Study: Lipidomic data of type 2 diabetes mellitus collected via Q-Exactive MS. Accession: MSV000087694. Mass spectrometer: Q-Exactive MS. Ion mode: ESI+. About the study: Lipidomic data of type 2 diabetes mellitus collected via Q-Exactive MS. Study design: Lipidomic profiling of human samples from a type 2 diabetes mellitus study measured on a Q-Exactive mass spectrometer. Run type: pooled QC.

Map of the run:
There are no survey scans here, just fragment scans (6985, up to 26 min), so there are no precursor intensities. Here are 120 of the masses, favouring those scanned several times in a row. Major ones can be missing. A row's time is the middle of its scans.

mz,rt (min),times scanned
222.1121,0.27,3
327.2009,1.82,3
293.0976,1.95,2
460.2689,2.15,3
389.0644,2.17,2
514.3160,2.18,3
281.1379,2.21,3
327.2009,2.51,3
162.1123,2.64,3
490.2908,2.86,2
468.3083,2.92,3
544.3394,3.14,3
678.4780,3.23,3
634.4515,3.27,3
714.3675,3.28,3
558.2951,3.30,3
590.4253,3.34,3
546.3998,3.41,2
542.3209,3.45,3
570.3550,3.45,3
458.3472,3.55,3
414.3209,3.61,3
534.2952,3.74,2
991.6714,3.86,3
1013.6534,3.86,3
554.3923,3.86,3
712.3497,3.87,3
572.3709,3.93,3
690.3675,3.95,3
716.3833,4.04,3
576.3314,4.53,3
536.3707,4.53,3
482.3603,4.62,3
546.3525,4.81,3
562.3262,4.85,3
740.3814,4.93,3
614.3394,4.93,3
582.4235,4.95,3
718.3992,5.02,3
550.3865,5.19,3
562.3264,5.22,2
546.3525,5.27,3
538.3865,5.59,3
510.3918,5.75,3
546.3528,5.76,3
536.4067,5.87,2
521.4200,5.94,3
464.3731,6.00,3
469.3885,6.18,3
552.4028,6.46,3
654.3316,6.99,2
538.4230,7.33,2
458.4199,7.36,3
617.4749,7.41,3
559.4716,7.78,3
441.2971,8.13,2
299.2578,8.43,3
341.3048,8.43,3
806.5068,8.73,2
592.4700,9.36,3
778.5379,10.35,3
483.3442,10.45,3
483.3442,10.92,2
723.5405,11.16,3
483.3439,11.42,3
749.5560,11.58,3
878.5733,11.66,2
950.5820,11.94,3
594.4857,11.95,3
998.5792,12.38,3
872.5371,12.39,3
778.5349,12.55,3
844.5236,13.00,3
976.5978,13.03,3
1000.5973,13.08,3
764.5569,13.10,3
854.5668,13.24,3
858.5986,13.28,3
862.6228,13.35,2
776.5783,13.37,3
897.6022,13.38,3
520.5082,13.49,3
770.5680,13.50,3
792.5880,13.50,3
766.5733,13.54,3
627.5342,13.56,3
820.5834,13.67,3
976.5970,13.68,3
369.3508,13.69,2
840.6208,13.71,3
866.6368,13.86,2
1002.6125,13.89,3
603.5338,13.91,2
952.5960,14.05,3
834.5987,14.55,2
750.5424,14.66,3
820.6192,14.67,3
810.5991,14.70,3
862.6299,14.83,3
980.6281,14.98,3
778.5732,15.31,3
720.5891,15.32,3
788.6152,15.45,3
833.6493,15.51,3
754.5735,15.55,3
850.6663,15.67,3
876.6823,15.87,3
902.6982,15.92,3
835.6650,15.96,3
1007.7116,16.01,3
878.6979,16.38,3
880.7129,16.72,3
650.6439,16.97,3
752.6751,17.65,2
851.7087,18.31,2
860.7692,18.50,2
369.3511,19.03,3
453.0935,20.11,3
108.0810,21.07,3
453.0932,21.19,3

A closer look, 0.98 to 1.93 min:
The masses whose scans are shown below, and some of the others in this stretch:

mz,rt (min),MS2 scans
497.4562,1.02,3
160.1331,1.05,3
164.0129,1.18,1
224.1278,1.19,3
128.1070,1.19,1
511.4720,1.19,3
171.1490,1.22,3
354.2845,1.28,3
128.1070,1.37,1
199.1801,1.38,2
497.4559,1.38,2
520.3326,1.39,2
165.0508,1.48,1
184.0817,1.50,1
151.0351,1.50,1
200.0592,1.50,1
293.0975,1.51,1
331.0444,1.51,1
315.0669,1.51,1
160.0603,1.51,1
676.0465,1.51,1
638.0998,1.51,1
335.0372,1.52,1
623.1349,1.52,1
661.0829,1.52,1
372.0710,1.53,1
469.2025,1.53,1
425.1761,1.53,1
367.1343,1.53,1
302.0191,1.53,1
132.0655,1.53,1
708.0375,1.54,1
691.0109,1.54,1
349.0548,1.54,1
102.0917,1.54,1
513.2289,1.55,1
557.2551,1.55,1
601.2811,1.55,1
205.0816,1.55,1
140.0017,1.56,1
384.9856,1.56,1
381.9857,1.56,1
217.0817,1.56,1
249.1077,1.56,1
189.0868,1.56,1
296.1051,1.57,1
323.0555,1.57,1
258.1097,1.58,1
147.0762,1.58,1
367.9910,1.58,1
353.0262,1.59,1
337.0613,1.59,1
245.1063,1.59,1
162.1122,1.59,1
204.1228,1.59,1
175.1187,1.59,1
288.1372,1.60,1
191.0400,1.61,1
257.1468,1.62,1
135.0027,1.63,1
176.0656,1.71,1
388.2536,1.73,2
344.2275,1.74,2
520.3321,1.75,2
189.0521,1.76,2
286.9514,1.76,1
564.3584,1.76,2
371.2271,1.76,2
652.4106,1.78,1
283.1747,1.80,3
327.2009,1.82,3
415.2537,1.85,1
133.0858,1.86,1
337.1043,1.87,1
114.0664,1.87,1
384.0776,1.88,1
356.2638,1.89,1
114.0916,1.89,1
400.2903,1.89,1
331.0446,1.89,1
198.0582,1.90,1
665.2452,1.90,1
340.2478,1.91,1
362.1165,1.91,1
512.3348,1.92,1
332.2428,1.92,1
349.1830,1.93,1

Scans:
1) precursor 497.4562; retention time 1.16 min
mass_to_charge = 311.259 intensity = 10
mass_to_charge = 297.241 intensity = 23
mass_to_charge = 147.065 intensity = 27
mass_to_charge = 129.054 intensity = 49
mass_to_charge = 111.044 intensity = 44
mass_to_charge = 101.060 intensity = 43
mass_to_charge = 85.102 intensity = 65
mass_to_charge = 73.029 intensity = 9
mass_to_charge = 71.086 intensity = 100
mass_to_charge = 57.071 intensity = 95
The ion is C31H61O4+. Likely class: Fatty Acyls.

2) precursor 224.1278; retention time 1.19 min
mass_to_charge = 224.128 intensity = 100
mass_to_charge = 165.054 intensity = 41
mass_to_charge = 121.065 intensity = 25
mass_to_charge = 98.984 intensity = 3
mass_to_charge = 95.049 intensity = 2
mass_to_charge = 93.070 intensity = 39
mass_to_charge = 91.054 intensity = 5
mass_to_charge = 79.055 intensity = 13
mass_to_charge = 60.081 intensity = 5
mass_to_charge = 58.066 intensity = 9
The ion is C12H18NO3+.
Structure candidates for C12H18NO3 [M]+, most likely first: tyrosine betaine, C[N+](C)(C)C(Cc1ccc(O)cc1)C(=O)O (10%); C[N+](C)(C)CC(OC(=O)O)c1ccccc1 (in silico) (5%); not listed (85%)

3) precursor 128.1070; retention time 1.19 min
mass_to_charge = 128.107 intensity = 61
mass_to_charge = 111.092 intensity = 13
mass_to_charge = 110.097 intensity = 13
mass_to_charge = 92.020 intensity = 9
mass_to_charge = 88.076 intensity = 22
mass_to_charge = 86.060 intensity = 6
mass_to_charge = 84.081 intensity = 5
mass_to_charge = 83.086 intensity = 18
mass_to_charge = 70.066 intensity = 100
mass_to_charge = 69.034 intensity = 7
The ion is C7H14NO+.

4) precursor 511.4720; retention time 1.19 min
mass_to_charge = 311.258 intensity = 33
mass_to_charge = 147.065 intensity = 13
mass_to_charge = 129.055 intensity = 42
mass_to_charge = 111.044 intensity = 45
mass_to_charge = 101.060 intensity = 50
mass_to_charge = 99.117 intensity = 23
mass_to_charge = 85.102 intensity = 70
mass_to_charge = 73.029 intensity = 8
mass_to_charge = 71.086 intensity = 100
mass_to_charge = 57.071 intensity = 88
The ion is C32H63O4+. Likely class: Fatty Acyls.

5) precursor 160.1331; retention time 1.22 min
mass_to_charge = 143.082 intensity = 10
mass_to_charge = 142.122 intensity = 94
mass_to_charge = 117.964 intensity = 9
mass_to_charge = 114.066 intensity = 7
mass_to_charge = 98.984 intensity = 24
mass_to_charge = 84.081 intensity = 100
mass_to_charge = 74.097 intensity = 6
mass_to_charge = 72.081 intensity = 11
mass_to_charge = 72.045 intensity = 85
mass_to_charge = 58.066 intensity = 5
Fragment formulas: 142.122 C8H16NO+, 84.081 C5H10N+, 72.081 C4H10N+, 72.045 C3H6NO+. The ion is C8H18NO2+.

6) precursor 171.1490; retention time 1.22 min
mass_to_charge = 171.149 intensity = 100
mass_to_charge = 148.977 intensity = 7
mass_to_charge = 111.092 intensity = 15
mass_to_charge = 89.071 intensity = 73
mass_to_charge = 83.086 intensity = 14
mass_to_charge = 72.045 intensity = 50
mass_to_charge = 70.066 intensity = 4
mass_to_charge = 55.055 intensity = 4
Likely formula C9H18N2O ([M+H]+, ion C9H19N2O+).
Structure candidates for C9H18N2O [M+H]+, most likely first: 3-Cyclohexyl-1,1-dimethylurea, CN(C)C(=O)NC1CCCCC1 (28%); not listed (72%)

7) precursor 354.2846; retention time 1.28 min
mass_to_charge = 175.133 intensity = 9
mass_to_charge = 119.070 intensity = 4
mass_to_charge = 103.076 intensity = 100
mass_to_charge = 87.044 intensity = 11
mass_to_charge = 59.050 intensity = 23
Likely formula C17H36O6 ([M+NH4]+, ion C17H40NO6+).
Structure candidates for C17H36O6 [M+NH4]+, most likely first: CCCCOCCOCCOCOCCOCCOCCCC (42%); not listed (58%)

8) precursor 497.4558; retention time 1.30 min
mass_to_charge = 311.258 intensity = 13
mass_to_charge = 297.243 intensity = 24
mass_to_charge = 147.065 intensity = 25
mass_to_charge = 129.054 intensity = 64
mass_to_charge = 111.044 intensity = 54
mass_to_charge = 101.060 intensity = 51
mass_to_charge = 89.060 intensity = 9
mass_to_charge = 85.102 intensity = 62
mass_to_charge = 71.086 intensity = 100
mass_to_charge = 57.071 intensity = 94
Assigned product ions: 129.054 C6H9O3+, 71.086 C5H11+, 57.071 C4H9+. The ion is C31H61O4+. Likely class: Fatty Acyls.

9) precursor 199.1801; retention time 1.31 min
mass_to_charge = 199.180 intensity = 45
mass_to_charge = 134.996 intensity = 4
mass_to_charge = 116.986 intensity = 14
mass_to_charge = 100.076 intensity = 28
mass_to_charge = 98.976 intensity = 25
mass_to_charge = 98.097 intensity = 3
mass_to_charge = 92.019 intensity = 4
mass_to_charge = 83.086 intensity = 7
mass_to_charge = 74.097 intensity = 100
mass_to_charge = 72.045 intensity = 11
Fragment formulas: 100.076 C5H10NO+, 74.097 C4H12N+. Likely formula C11H22N2O ([M+H]+, ion C11H23N2O+).
Structure candidates for C11H22N2O [M+H]+, most likely first: 3-cyclohexyl-1,1-diethylurea, CCN(CC)C(=O)NC1CCCCC1 (13%); not listed (87%)

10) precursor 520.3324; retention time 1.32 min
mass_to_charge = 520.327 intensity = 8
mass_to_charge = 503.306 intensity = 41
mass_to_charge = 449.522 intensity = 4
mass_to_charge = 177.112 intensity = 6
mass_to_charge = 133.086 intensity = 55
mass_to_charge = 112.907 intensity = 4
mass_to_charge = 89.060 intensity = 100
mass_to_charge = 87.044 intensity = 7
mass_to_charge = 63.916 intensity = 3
[M+NH4]+ of C22H46O12. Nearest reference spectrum undecaethylene glycol, OCCOCCOCCOCCOCCOCCOCCOCCOCCOCCOCCO; the fit is partial, so an isomer is as likely.

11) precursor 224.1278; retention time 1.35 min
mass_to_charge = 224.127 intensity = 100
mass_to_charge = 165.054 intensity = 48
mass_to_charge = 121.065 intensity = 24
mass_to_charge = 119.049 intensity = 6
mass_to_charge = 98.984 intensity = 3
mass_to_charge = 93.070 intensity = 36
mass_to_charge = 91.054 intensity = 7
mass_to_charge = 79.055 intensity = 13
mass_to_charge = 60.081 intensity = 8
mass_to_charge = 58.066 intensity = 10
The ion is C12H18NO3+.
Structure candidates for C12H18NO3 [M]+, most likely first: tyrosine betaine, C[N+](C)(C)C(Cc1ccc(O)cc1)C(=O)O (10%); C[N+](C)(C)CC(OC(=O)O)c1ccccc1 (in silico) (5%); not listed (85%)

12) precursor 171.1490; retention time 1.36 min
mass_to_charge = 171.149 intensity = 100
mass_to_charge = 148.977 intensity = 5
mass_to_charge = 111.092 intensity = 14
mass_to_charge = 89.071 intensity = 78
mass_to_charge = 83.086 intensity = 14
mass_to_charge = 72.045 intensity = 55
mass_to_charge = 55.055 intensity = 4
Fragment formulas: 111.092 C6H11N2+, 89.071 C3H9N2O+, 83.086 C6H11+, 72.045 C3H6NO+, 55.055 C4H7+. Likely formula C9H18N2O ([M+H]+, ion C9H19N2O+).
Structure candidates for C9H18N2O [M+H]+, most likely first: 3-Cyclohexyl-1,1-dimethylurea, CN(C)C(=O)NC1CCCCC1 (28%); not listed (72%)

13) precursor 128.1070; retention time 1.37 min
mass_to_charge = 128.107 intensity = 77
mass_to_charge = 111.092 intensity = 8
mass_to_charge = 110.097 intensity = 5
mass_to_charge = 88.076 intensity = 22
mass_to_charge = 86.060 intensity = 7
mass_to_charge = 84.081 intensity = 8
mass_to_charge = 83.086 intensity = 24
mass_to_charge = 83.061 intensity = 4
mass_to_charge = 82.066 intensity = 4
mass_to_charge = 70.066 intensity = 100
Fragment formulas: 88.076 C4H10NO+, 84.081 C5H10N+, 83.086 C6H11+, 70.066 C4H8N+. The ion is C7H14NO+.

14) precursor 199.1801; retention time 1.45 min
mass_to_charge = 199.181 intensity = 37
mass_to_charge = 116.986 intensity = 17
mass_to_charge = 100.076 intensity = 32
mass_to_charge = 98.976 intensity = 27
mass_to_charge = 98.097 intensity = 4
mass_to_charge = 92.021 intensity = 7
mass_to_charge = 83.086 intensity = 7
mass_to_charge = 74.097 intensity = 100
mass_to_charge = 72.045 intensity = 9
Likely formula C11H22N2O ([M+H]+, ion C11H23N2O+).
Structure candidates for C11H22N2O [M+H]+, most likely first: 3-cyclohexyl-1,1-diethylurea, CCN(CC)C(=O)NC1CCCCC1 (13%); not listed (87%)

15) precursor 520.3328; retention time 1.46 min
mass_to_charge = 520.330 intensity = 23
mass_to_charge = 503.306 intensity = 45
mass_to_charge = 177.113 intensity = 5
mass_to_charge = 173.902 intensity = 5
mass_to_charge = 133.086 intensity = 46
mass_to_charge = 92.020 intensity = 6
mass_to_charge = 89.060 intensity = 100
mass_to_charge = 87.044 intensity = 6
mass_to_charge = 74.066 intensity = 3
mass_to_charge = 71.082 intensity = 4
[M+NH4]+ of C22H46O12: undecaethylene glycol, OCCOCCOCCOCCOCCOCCOCCOCCOCCOCCOCCO, or an isomer much like it.
Structure candidates for C22H46O12 [M+NH4]+, most likely first: undecaethylene glycol, OCCOCCOCCOCCOCCOCCOCCOCCOCCOCCOCCO (47%); not listed (53%)

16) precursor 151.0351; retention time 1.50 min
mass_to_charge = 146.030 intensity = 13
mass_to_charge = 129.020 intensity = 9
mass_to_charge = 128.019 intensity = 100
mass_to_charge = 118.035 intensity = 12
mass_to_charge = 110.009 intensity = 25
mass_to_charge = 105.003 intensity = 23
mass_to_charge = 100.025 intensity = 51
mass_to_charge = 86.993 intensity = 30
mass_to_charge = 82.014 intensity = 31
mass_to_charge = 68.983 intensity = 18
Probably not a sample metabolite as such: magnesium adduct ion, MgC5H7N2O2+.

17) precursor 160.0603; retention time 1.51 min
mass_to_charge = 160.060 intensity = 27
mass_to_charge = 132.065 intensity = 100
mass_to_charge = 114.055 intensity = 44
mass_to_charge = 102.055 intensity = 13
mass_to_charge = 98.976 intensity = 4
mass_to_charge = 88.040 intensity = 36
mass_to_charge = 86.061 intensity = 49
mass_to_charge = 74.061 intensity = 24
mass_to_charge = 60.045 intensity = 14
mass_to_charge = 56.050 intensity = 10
Fragments: 132.065 C5H10NO3+, 114.055 C5H8NO2+, 88.040 C3H6NO2+, 86.061 C4H8NO+. The ion is C6H10NO4+.

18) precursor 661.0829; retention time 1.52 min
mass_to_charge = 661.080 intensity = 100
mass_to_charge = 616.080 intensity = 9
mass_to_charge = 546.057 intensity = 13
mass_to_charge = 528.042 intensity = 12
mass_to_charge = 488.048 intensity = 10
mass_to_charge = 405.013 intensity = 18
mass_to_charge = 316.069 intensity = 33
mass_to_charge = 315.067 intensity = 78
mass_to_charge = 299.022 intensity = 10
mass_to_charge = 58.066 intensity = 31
No formula scored well. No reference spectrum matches.

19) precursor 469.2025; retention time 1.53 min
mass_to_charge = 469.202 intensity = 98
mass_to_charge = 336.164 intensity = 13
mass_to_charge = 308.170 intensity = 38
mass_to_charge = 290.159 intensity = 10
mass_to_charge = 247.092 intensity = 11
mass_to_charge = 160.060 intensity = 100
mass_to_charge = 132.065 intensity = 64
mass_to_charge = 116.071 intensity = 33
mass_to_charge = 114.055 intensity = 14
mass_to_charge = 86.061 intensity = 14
Likely formula C18H32N2O12 ([M+H]+, ion C18H33N2O12+).
Structure candidates for C18H32N2O12 [M+H]+, most likely first: O=C(O)CN(CCN(CC(=O)O)CC(=O)OCCOCCOCCOCCO)CC(=O)O (in silico) (7%); O=C(O)CN(CCOCCOCCOCCOCCN(CC(=O)O)CC(=O)O)CC(=O)O (in silico) (5%); O=C(O)CN(CCN(CC(=O)OCCOCCO)CC(=O)OCCOCCO)CC(=O)O (4%); not listed (84%)

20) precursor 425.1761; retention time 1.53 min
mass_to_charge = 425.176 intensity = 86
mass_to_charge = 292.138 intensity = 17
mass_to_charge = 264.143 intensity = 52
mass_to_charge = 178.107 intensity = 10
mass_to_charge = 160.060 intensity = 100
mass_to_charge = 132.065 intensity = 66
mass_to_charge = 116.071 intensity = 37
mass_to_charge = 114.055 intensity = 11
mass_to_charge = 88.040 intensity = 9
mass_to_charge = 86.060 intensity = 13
Assigned product ions: 160.060 C6H10NO4+, 132.065 C5H10NO3+. Likely formula C16H28N2O11 ([M+H]+, ion C16H29N2O11+).
Structure candidates for C16H28N2O11 [M+H]+, most likely first: O=C(O)CN(CCOCCOCCOCCN(CC(=O)O)CC(=O)O)CC(=O)O (46%); O=C(O)CN(CCN(CC(=O)O)CC(=O)OCCOCCOCCO)CC(=O)O (in silico) (7%); not listed (47%)

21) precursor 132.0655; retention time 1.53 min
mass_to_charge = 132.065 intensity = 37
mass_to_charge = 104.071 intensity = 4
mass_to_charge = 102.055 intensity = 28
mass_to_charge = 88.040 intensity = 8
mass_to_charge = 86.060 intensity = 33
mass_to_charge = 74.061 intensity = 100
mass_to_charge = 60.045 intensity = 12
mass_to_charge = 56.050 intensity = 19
The ion is C5H10NO3+.

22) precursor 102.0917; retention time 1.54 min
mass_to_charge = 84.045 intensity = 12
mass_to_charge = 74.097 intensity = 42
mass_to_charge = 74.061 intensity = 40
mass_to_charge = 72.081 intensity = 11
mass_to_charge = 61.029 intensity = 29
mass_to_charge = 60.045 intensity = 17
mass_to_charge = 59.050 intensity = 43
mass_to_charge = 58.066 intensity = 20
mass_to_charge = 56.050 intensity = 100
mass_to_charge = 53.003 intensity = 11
The ion is C5H12NO+. May be an in-source fragment.

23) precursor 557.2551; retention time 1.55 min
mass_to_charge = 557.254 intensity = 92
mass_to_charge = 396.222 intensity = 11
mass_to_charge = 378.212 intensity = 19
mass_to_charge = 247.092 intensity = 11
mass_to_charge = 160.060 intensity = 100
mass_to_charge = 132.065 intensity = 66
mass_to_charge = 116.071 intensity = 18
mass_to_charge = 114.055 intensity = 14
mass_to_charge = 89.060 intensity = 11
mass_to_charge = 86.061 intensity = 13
Likely formula C22H40N2O14 ([M+H]+, ion C22H41N2O14+).

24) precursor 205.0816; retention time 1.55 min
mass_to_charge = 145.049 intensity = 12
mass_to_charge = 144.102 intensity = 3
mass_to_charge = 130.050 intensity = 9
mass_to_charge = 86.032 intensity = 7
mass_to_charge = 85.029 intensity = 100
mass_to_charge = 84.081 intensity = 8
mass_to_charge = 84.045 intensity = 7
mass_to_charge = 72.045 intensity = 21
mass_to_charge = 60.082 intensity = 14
Likely formula C7H12N2O5 ([M+H]+, ion C7H13N2O5+).

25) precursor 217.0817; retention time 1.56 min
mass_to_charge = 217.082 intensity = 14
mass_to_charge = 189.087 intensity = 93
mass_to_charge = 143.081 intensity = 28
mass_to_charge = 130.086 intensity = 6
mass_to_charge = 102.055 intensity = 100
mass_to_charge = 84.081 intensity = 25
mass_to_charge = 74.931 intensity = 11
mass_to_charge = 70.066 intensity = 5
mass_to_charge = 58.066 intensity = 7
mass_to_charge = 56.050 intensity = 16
The ion is C8H13N2O5+.
Structure candidates, most likely first: Ethylenediaminetriacetic acid, O=C(O)CNCCN(CC(=O)O)CC(=O)O as [M+H-H2O]+ (15%); 2-[4-(carboxymethyl)-3-oxopiperazin-1-yl]acetic acid, O=C(O)CN1CCN(CC(=O)O)C(=O)C1 as [M+H]+ (4%); not listed (81%)

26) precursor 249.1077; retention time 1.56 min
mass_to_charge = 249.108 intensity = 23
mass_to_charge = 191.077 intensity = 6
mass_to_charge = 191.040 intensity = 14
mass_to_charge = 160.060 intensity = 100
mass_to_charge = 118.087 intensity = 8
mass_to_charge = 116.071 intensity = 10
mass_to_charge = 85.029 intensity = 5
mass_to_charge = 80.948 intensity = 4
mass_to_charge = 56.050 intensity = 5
Likely formula C9H16N2O6 ([M+H]+, ion C9H17N2O6+). Likely class: Carboxylic acids and derivatives.
Structure candidates for C9H16N2O6 [M+H]+, most likely first: 2-[2-[bis(carboxymethyl)amino]ethyl-methylamino]acetic acid, CN(CCN(CC(=O)O)CC(=O)O)CC(=O)O (12%); CC(NCCNC(CC(=O)O)C(=O)O)C(=O)O (in silico) (4%); not listed (84%)

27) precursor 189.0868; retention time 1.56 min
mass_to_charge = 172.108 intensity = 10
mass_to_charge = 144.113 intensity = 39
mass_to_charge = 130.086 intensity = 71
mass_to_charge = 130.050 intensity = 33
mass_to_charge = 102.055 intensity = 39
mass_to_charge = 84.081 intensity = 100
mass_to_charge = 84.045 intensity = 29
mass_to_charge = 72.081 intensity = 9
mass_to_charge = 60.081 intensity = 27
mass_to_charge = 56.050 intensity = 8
Assigned product ions: 130.086 C6H12NO2+, 84.081 C5H10N+. The ion is C7H13N2O4+.

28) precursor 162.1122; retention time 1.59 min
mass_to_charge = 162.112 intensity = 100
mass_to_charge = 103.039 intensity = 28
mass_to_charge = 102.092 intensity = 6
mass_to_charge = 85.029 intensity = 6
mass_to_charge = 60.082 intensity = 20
The ion is C7H16NO3+.

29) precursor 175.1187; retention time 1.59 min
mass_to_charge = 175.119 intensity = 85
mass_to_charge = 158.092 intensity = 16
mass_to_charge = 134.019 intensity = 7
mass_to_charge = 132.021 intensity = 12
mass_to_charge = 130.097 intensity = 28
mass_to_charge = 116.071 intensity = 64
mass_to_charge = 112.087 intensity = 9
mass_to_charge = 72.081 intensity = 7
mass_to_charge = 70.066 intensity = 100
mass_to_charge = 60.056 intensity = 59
Putatively Arginine (C6H14N4O2, [M+H]+): OC(=O)C(N)CCCNC(=N)N

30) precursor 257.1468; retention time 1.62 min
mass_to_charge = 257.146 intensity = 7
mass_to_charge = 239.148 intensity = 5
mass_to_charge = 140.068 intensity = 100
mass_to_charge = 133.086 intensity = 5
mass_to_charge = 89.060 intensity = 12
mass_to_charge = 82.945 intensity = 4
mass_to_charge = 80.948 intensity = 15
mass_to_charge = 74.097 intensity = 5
Low-mass fragments fit 133.086 C6H13O3+, 89.060 C4H9O2+. No formula scored well. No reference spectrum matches.

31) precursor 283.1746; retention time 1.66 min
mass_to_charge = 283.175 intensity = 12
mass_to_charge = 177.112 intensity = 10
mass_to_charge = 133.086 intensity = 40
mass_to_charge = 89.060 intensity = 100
Assigned product ions: 133.086 C6H13O3+, 89.060 C4H9O2+. [M+H]+ of Hexaethylene glycol (C12H26O7); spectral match. O(CCOCCO)CCOCCOCCOCCO

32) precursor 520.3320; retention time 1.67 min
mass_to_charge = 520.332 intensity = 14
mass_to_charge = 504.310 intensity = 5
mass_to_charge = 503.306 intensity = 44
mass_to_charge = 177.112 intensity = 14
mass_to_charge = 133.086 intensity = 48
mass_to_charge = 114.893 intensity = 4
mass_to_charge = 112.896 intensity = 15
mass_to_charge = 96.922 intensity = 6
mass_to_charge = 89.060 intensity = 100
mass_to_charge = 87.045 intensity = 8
Peaks explained: 177.112 C8H17O4+, 133.086 C6H13O3+, 89.060 C4H9O2+. [M+NH4]+ of C22H46O12: undecaethylene glycol, OCCOCCOCCOCCOCCOCCOCCOCCOCCOCCOCCO, or an isomer much like it.
Structure candidates for C22H46O12 [M+NH4]+, most likely first: undecaethylene glycol, OCCOCCOCCOCCOCCOCCOCCOCCOCCOCCOCCO (47%); not listed (53%)

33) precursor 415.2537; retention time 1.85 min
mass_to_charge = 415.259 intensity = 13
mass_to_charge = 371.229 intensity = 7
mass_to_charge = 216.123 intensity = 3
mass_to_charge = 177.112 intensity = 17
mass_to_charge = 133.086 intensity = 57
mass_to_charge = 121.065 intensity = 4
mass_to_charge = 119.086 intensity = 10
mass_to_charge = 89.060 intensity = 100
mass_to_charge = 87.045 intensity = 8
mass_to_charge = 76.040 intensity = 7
Formula C18H38O10, ion [M+H]+. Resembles Nonaethylene glycol (OCCOCCOCCOCCOCCOCCOCCOCCOCCO) but not peak for peak; possibly an isomer.

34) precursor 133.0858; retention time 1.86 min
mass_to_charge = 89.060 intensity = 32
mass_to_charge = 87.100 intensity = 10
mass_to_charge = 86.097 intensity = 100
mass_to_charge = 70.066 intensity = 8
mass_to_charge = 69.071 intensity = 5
Low-mass fragments fit 89.060 C4H9O2+. Possible markers: 89.060 (polyethylene glycol unit). No formula scored well. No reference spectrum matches.

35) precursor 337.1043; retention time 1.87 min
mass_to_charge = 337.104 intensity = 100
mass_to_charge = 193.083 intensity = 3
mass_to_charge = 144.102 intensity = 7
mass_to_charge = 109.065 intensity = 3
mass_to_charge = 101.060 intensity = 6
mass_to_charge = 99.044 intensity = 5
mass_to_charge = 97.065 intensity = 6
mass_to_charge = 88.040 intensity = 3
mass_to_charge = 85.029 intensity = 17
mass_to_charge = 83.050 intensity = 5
Ion formula probably C18H18NaO5+. The call may need more than this one scan.

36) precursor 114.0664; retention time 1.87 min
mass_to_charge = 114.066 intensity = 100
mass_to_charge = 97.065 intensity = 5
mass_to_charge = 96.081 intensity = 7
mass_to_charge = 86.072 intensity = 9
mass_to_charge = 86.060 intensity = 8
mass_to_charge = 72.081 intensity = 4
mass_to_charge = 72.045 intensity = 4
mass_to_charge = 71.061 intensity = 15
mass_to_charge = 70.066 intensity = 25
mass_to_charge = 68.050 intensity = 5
Precursor loses CO to 86.072, HNCO to 71.061. The ion is C4H8N3O+.

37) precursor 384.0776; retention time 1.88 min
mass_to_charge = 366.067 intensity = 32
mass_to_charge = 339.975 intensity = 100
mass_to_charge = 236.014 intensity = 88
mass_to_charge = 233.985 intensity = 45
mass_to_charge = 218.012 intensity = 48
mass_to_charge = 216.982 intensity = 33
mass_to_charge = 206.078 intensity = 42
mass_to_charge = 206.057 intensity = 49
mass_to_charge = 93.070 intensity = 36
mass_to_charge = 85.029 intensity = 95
Low-mass fragments fit 93.070 C7H9+, 85.029 C4H5O2+. No formula scored well. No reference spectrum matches.

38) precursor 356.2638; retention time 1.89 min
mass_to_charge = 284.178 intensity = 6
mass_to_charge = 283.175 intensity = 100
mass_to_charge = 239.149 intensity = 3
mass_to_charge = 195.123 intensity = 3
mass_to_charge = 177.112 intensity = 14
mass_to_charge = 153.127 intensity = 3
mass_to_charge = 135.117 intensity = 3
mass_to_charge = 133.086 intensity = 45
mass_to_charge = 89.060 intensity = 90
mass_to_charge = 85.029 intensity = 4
Assigned product ions: 133.086 C6H13O3+, 89.060 C4H9O2+. The ion is C16H38NO7+.

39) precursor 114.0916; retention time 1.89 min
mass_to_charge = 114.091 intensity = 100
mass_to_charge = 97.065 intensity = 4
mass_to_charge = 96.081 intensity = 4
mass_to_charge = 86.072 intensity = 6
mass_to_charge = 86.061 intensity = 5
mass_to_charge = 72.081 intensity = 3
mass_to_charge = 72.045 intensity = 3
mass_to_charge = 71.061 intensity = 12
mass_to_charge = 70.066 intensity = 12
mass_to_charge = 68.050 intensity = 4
Assigned ions: 86.061 C4H8NO+, 70.066 C4H8N+. The ion is C6H12NO+.

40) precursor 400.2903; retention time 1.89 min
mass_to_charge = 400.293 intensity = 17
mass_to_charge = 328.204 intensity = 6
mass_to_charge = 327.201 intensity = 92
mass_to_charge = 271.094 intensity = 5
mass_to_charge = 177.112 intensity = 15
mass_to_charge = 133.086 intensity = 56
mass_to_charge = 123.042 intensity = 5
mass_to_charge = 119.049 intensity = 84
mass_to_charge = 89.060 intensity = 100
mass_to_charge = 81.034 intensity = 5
[M+NH4]+ of C18H38O8; best candidate, uncertain: CC(C)(C)OCCOCCOCCOCCOCCOCCOCCO.
Structure candidates for C18H38O8 [M+NH4]+, most likely first: CC(C)(C)OCCOCCOCCOCCOCCOCCOCCO (64%); CCC(C)OCCOCCOCCOCCOCCOCCOCCO (5%); not listed (31%)

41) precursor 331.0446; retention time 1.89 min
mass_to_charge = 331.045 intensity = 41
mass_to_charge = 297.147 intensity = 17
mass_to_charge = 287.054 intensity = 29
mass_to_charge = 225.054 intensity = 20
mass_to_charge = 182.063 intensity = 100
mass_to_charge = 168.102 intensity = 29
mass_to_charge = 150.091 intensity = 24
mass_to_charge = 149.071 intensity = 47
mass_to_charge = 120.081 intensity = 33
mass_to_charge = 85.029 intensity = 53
Low-mass fragments fit 120.081 C8H10N+, 85.029 C4H5O2+. Possible markers: 120.081 (phenylalanine immonium). No formula scored well. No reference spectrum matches.

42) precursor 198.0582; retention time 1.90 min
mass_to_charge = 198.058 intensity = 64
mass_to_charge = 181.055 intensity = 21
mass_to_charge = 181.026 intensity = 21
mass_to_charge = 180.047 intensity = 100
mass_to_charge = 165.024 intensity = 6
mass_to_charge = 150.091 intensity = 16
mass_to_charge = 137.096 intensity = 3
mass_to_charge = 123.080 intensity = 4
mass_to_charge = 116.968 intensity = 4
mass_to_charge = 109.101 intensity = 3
Precursor loses H2O to 180.047. Fragment formulas: 180.047 C9H10NOS+, 150.091 C9H12NO+. Likely formula C9H11NO2S ([M+H]+, ion C9H12NO2S+).

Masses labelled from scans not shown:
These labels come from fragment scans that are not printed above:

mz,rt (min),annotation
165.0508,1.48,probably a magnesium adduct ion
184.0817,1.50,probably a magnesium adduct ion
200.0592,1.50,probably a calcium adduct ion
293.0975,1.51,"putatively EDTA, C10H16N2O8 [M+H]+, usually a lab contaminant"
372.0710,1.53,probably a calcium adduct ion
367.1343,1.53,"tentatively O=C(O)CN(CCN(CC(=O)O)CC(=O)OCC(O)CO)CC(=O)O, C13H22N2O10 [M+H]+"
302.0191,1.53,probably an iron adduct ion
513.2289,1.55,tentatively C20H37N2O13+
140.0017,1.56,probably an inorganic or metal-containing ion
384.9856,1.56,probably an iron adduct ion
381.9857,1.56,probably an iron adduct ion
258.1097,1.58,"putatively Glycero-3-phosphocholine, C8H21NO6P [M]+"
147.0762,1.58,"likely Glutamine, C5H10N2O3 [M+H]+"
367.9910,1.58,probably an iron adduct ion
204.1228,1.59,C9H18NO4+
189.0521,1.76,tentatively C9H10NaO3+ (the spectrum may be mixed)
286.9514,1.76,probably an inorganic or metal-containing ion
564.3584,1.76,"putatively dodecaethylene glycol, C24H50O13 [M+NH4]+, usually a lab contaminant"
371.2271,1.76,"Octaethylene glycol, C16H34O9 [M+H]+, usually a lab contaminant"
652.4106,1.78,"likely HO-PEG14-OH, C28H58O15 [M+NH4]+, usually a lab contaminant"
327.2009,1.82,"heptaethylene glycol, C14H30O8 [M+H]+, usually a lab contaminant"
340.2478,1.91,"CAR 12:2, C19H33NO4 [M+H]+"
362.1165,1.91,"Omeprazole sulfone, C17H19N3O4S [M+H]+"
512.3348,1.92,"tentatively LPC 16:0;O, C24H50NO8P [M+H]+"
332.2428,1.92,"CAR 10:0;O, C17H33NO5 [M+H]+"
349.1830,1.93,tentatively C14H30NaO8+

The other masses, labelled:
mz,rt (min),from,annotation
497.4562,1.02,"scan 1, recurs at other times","C31H61O4+ (perhaps background, or a peak's tail)"
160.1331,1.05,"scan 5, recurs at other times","C8H18NO2+ (perhaps background, or a peak's tail)"
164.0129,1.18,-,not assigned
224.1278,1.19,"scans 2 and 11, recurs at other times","C12H18NO3+ (perhaps background, or a peak's tail)"
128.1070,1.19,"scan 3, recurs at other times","C7H14NO+ (perhaps background, or a peak's tail)"
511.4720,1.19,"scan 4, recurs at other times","C32H63O4+ (perhaps background, or a peak's tail)"
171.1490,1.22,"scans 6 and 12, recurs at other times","probably C9H18N2O [M+H]+ (perhaps background, or a peak's tail)"
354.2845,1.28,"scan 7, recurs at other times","probably C17H36O6 [M+NH4]+ (perhaps background, or a peak's tail)"
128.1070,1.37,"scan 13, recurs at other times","C7H14NO+ (perhaps background, or a peak's tail)"
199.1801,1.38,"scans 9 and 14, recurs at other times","probably C11H22N2O [M+H]+ (perhaps background, or a peak's tail)"
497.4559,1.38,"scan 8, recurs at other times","C31H61O4+ (perhaps background, or a peak's tail)"
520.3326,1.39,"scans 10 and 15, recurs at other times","undecaethylene glycol or an isomer, C22H46O12 [M+NH4]+, usually a lab contaminant (perhaps background, or a peak's tail)"
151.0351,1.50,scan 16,probably a magnesium adduct ion
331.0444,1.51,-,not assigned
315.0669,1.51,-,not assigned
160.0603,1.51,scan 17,C6H10NO4+
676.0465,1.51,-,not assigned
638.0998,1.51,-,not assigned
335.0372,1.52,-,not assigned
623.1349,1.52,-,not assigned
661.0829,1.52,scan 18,not assigned
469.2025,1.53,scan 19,probably C18H32N2O12 [M+H]+
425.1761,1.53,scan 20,probably C16H28N2O11 [M+H]+
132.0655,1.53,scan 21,C5H10NO3+
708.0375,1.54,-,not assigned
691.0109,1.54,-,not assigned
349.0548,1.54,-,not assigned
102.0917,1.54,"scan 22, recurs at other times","C5H12NO+ (perhaps background, or a peak's tail)"
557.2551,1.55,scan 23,probably C22H40N2O14 [M+H]+
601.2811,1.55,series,"probably an ethoxylated polymer, one of a series with steps of C2H4O"
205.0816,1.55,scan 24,probably C7H12N2O5 [M+H]+
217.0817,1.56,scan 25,C8H13N2O5+
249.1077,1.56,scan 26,probably C9H16N2O6 [M+H]+
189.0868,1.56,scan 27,C7H13N2O4+
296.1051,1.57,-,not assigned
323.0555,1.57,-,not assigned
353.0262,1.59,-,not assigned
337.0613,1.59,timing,"probably [M+2Na-H]+ of the molecule that gives 293.0975 (putatively EDTA), usually a lab contaminant"
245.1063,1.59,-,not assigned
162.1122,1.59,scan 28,C7H16NO3+
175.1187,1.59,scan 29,"putatively Arginine, C6H14N4O2 [M+H]+"
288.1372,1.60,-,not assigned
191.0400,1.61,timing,probably [M+2Na-H]+ of the molecule that gives 147.0762 (likely Glutamine)
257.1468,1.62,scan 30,not assigned
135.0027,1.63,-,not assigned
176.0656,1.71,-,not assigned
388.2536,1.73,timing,"probably [M+NH4]+ of the molecule that gives 371.2271 (Octaethylene glycol), usually a lab contaminant"
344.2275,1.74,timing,"probably [M+NH4]+ of the molecule that gives 327.2009 (heptaethylene glycol), usually a lab contaminant"
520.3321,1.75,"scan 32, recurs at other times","undecaethylene glycol or an isomer, C22H46O12 [M+NH4]+, usually a lab contaminant (perhaps background, or a peak's tail)"
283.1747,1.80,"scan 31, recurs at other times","putatively Hexaethylene glycol, C12H26O7 [M+H]+, usually a lab contaminant (perhaps background, or a peak's tail)"
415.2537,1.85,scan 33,"tentatively Nonaethylene glycol or an isomer, C18H38O10 [M+H]+, usually a lab contaminant"
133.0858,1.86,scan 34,not assigned
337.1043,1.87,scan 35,tentatively C18H18NaO5+
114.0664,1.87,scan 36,probably C4H8N3O+
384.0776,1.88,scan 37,not assigned
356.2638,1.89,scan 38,C16H38NO7+
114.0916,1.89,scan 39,C6H12NO+
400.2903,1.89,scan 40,"tentatively CC(C)(C)OCCOCCOCCOCCOCCOCCOCCO, C18H38O8 [M+NH4]+, usually a lab contaminant"
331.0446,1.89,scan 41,not assigned
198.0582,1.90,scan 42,probably C9H11NO2S [M+H]+
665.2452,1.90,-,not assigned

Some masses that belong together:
- At 1.51 min, 2 masses probably come from one molecule, putatively EDTA (C10H16N2O8), usually a lab contaminant: 293.0975 [M+H]+ and 337.0613 [M+2Na-H]+.
- At 1.58 min, 2 masses probably come from one molecule, likely Glutamine (C5H10N2O3): 147.0762 [M+H]+ and 191.0400 [M+2Na-H]+.
- At 1.76 min, 2 masses probably come from one molecule, Octaethylene glycol (C16H34O9), usually a lab contaminant: 371.2271 [M+H]+ and 388.2536 [M+NH4]+.
- At 1.82 min, 2 masses probably come from one molecule, heptaethylene glycol (C14H30O8), usually a lab contaminant: 327.2009 [M+H]+ and 344.2275 [M+NH4]+.